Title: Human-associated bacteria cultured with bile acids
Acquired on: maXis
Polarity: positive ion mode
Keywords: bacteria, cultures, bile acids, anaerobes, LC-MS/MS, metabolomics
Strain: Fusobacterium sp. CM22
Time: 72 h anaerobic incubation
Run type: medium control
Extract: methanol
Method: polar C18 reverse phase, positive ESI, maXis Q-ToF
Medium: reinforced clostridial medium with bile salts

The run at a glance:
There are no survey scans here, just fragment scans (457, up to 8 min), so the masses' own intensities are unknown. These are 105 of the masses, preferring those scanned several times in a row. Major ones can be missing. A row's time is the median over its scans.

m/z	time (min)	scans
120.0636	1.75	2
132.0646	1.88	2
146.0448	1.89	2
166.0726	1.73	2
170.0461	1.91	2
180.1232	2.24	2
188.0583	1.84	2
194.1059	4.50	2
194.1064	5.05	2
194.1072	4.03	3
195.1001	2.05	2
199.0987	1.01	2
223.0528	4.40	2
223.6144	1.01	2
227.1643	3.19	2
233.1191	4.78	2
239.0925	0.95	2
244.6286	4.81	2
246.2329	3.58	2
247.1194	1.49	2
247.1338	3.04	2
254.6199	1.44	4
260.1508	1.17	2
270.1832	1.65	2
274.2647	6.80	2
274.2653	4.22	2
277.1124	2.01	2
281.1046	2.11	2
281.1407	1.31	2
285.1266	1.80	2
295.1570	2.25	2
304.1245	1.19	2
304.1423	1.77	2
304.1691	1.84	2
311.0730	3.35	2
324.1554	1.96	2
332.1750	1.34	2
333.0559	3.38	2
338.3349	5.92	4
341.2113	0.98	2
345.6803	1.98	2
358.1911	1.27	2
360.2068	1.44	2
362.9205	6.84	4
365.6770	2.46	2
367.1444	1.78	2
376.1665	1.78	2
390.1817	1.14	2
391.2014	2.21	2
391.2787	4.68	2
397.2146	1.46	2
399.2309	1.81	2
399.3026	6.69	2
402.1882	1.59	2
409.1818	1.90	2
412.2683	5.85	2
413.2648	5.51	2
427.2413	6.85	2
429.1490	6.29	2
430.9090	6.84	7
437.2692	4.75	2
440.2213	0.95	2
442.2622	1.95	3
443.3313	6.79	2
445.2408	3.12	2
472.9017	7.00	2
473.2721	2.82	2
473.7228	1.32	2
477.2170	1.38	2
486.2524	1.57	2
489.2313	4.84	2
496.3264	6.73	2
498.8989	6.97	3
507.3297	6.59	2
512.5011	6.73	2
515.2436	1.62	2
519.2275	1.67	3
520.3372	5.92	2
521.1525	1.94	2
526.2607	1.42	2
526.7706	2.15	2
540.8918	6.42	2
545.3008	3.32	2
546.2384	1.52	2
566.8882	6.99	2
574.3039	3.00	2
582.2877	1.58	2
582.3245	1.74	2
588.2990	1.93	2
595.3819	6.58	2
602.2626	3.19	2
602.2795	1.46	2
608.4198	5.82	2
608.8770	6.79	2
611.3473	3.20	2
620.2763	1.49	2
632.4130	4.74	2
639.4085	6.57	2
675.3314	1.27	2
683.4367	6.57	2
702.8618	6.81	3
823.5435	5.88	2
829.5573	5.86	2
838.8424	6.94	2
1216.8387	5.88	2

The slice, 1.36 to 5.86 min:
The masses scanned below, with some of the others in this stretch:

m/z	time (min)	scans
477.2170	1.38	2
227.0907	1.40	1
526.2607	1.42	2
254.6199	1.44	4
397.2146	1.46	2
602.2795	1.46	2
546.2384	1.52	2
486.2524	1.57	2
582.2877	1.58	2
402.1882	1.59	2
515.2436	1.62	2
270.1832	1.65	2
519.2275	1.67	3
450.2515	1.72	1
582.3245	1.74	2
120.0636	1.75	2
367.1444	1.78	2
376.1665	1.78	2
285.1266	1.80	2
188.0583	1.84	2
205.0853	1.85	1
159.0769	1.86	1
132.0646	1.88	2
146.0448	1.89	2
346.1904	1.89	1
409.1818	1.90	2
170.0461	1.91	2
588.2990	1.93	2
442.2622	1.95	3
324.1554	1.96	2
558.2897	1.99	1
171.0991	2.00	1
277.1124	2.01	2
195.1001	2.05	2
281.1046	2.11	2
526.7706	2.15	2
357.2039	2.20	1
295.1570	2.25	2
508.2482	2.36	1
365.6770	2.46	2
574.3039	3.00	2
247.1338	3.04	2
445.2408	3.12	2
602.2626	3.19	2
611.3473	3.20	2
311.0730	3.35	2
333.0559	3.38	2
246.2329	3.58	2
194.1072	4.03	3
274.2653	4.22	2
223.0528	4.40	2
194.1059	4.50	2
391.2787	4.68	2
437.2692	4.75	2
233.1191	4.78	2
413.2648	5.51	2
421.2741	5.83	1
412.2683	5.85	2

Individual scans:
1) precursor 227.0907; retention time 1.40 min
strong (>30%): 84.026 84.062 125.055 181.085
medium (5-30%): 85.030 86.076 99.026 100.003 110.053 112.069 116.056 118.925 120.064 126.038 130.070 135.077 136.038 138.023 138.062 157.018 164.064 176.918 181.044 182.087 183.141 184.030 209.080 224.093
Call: Losses from the precursor: H2O to 209.080, CH2O2 to 181.085.

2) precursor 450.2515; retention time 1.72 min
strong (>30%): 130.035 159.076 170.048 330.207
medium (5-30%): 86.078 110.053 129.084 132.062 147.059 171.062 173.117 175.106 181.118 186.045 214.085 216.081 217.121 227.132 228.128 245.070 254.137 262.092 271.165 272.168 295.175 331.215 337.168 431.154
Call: Small ions: 159.076 C6H11N2O3+.

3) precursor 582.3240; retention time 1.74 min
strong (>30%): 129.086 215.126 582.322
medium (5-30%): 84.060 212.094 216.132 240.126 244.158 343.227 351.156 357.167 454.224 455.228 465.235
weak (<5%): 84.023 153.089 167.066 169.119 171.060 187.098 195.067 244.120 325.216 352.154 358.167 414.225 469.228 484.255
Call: Composition C26H44N7O8+; not identified further. A better scan would help confirm this.

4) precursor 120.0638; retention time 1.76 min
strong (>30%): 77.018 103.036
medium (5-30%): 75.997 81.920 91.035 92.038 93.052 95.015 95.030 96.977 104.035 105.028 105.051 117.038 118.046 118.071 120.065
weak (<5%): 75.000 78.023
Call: Losses from the precursor: NH3 to 103.036.

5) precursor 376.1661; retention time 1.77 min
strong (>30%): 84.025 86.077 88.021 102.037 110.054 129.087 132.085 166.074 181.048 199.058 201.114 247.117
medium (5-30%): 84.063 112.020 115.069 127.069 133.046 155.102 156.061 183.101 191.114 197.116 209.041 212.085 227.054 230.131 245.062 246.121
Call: Best ion formula, uncertain: C19H23FN3O4+. A better scan would help confirm this.

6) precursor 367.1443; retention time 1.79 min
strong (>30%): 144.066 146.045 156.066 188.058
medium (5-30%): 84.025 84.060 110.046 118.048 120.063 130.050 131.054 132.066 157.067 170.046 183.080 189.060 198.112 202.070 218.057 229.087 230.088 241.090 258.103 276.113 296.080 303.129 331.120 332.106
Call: Losses from the precursor: H2O + NH3 to 332.106. Small ions: 156.066 C7H10NO3+, 144.066 C6H10NO3+, 132.066 C5H10NO3+, 130.050 C5H8NO3+. Candidate ion formulas, none certain: C16H23N4O4S+, score 0.24.

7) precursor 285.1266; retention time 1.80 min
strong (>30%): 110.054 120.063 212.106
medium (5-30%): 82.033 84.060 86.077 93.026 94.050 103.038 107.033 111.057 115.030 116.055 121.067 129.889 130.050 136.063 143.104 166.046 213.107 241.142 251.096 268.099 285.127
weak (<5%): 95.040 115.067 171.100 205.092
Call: Small ions: 130.050 C5H8NO3+, 103.038 C4H7O3+.

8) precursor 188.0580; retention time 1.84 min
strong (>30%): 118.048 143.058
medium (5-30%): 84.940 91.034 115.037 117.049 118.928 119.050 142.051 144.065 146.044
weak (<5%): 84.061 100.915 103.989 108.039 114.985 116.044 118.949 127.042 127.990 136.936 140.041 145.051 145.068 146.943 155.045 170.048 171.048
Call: Best ion formula, uncertain: C8H6N5O+. Possibly formed in the source. Much of the strong signal is not assigned to this ion.

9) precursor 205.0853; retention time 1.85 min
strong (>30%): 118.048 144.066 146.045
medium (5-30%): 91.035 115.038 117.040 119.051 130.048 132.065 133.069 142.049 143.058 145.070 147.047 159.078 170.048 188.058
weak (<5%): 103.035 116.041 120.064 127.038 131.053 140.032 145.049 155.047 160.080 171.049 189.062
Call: Losses from the precursor: NH3 to 188.058, H2O + NH3 to 170.048.

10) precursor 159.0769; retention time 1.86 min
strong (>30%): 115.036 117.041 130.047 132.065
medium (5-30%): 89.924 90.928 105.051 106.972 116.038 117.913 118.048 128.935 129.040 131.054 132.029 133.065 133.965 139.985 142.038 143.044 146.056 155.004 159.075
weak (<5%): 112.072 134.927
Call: Small ions: 143.044 C5H7N2O3+, 132.065 C5H10NO3+.

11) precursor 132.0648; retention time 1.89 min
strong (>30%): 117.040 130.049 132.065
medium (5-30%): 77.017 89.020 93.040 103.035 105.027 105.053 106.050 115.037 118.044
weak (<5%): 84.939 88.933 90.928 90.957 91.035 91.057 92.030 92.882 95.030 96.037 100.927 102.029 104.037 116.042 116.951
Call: Best ion formula, uncertain: C5H10NO3+. Possibly formed in the source. Much of the strong signal is not assigned to this ion.

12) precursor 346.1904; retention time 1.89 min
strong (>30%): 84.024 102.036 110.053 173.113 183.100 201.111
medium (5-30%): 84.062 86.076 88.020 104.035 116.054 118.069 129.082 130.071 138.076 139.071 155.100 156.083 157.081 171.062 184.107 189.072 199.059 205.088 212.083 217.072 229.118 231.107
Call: Small ions: 104.035 C3H6NO3+.

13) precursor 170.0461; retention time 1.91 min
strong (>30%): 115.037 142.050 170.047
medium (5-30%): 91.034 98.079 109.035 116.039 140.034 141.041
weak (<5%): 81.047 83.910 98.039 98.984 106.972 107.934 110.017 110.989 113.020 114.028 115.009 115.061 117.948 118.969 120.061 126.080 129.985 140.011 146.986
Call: Losses from the precursor: CO to 142.050. Small ions: 142.050 C6H8NO3+, 140.034 C6H6NO3+.

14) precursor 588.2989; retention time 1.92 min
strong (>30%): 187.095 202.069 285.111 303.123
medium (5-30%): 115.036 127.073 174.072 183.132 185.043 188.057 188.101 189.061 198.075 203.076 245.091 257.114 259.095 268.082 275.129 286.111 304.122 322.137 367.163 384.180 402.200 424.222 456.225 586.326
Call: Best ion formula, uncertain: C24H42N7O10+. A better scan would help confirm this. Estimated probability 0.76.
Peaks: 188.057: C8H6N5O+; 189.061: C5H9N4O4+; 198.075: C9H12NO4+; 245.091: C13H13N2O3+; 259.095: C11H11N6O2+; 402.200: C16H28N5O7+

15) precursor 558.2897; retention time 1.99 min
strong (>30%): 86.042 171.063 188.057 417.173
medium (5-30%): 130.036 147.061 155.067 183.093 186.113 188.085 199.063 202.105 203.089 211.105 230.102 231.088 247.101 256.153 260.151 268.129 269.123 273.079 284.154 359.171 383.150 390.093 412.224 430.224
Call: C23H40N7O9+; most likely C23H39N7O9 as [M+H]+. No structure assigned. A better scan would help confirm this. Estimated probability 0.82.
Peaks: 186.113: C9H16NO3+; 188.057: C8H6N5O+; 199.063: C12H9NO2+•; 230.102: C10H16NO5+; 231.088: C11H11N4O2+; 260.151: C13H18N5O+; 359.171: C17H27O8+; 417.173: C15H25N6O8+; 430.224: C13H32N7O9+

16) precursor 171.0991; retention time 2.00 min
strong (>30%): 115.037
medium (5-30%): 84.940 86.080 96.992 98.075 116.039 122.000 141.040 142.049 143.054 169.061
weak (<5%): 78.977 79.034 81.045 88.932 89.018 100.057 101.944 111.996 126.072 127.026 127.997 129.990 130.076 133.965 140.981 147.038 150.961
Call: Best ion formula, uncertain: C7H16NaO3+. Estimated probability 0.75.
Structure candidates for C7H16O3 [M+Na]+, most likely first: 3-[(2-methylpropan-2-yl)oxy]propane-1,2-diol, CC(C)(C)OCC(O)CO (0.29); 2-[(2-methylpropan-2-yl)oxy]propane-1,3-diol, CC(C)(C)OC(CO)CO (0.06); none of these (0.65)
Peaks: 115.037: C3H8NaO3+ (C4H8 lost)

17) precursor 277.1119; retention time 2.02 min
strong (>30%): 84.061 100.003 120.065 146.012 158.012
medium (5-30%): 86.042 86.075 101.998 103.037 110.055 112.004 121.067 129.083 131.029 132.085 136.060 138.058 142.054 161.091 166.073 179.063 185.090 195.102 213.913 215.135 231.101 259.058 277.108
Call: Small ions: 120.065 C4H10NO3+, 100.003 C3H2NO3+.

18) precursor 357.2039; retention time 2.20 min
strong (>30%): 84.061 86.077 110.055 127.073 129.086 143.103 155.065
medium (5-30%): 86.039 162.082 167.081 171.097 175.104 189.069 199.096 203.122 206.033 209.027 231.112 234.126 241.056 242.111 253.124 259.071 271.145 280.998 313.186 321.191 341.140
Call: Best ion formula, uncertain: C20H30NaO4+. Much of the strong signal is not assigned to this ion.

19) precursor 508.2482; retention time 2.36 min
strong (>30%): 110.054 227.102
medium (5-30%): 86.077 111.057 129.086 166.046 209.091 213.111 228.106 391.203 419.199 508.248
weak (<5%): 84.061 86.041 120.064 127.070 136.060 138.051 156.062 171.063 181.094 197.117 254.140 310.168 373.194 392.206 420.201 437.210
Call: Best ion formula, uncertain: C22H34N7O7+. A better scan would help confirm this. Much of the strong signal is not assigned to this ion.

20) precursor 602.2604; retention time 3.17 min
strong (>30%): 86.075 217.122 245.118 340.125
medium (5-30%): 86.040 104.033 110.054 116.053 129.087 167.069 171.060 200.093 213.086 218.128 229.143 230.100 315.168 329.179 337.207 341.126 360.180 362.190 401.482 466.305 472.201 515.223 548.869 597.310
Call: Best ion formula, uncertain: C29H40N5O7S+. A better scan would help confirm this. Estimated probability 0.64.
Structure candidates for C29H39N5O7S [M+H]+, most likely first: CSCCC(NC(=O)C1CCC(=O)N1)C(=O)N1CCCC1C(=O)NC(Cc1ccccc1)C(=O)N1CCCC1C(=O)O (in silico) (0.12); none of these (0.88)
Peaks: 116.053: C5H10NS+; 167.069: C7H9N3O2+•; 171.060: C3H11N2O6+; 200.093: C10H10N5+; 213.086: C9H13N2O4+; 217.122: C14H17O2+; 229.143: C12H21O4+; 230.100: C14H16NS+; 245.118: C15H17O3+; 340.125: C13H18N5O6+; 472.201: C23H30N5O4S+; 515.223: C27H35N2O6S+ (C2H5N3O lost)

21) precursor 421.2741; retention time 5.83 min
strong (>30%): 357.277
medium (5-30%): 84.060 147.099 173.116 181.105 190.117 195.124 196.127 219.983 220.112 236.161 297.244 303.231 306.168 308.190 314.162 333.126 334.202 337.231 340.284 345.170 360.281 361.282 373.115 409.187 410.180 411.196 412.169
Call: Best ion formula, uncertain: C28H37O3+.

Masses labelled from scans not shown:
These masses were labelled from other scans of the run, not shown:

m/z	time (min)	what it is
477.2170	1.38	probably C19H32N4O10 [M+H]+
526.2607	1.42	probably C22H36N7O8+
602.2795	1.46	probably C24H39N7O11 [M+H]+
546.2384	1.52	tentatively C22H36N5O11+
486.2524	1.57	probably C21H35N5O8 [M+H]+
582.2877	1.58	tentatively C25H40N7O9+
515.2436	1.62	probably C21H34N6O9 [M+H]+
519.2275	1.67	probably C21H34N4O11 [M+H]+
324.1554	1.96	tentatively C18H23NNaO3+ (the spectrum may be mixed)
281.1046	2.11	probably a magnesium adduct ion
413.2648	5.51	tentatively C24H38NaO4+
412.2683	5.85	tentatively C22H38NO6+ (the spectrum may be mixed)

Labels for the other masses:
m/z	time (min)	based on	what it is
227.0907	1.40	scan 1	unknown
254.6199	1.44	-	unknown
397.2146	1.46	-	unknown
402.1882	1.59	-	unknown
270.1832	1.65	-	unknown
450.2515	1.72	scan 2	unknown
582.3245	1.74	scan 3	probably C26H44N7O8+
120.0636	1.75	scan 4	unknown
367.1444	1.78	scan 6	unknown
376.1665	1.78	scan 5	tentatively C19H23FN3O4+
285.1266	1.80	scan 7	unknown
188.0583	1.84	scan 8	tentatively C8H6N5O+ (the spectrum may be mixed)
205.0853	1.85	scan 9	unknown
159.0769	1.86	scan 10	unknown
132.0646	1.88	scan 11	tentatively C5H10NO3+ (the spectrum may be mixed)
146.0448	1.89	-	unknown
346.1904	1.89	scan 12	unknown
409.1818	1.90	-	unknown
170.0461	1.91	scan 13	unknown
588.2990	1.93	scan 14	tentatively C24H42N7O10+
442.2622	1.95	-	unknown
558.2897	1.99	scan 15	probably C23H39N7O9 [M+H]+
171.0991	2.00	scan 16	tentatively C7H16NaO3+
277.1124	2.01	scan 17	unknown
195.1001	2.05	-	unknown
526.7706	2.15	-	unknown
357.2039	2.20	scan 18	tentatively C20H30NaO4+ (the spectrum may be mixed)
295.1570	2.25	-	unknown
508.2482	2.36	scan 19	tentatively C22H34N7O7+ (the spectrum may be mixed)
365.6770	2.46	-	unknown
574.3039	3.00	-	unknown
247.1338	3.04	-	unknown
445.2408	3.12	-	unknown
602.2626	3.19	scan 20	tentatively C29H40N5O7S+
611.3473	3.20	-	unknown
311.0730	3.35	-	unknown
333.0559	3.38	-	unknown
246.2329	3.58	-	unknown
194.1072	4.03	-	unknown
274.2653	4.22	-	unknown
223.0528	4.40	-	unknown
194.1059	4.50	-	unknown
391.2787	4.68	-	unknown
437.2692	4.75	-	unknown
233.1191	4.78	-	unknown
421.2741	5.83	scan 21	tentatively C28H37O3+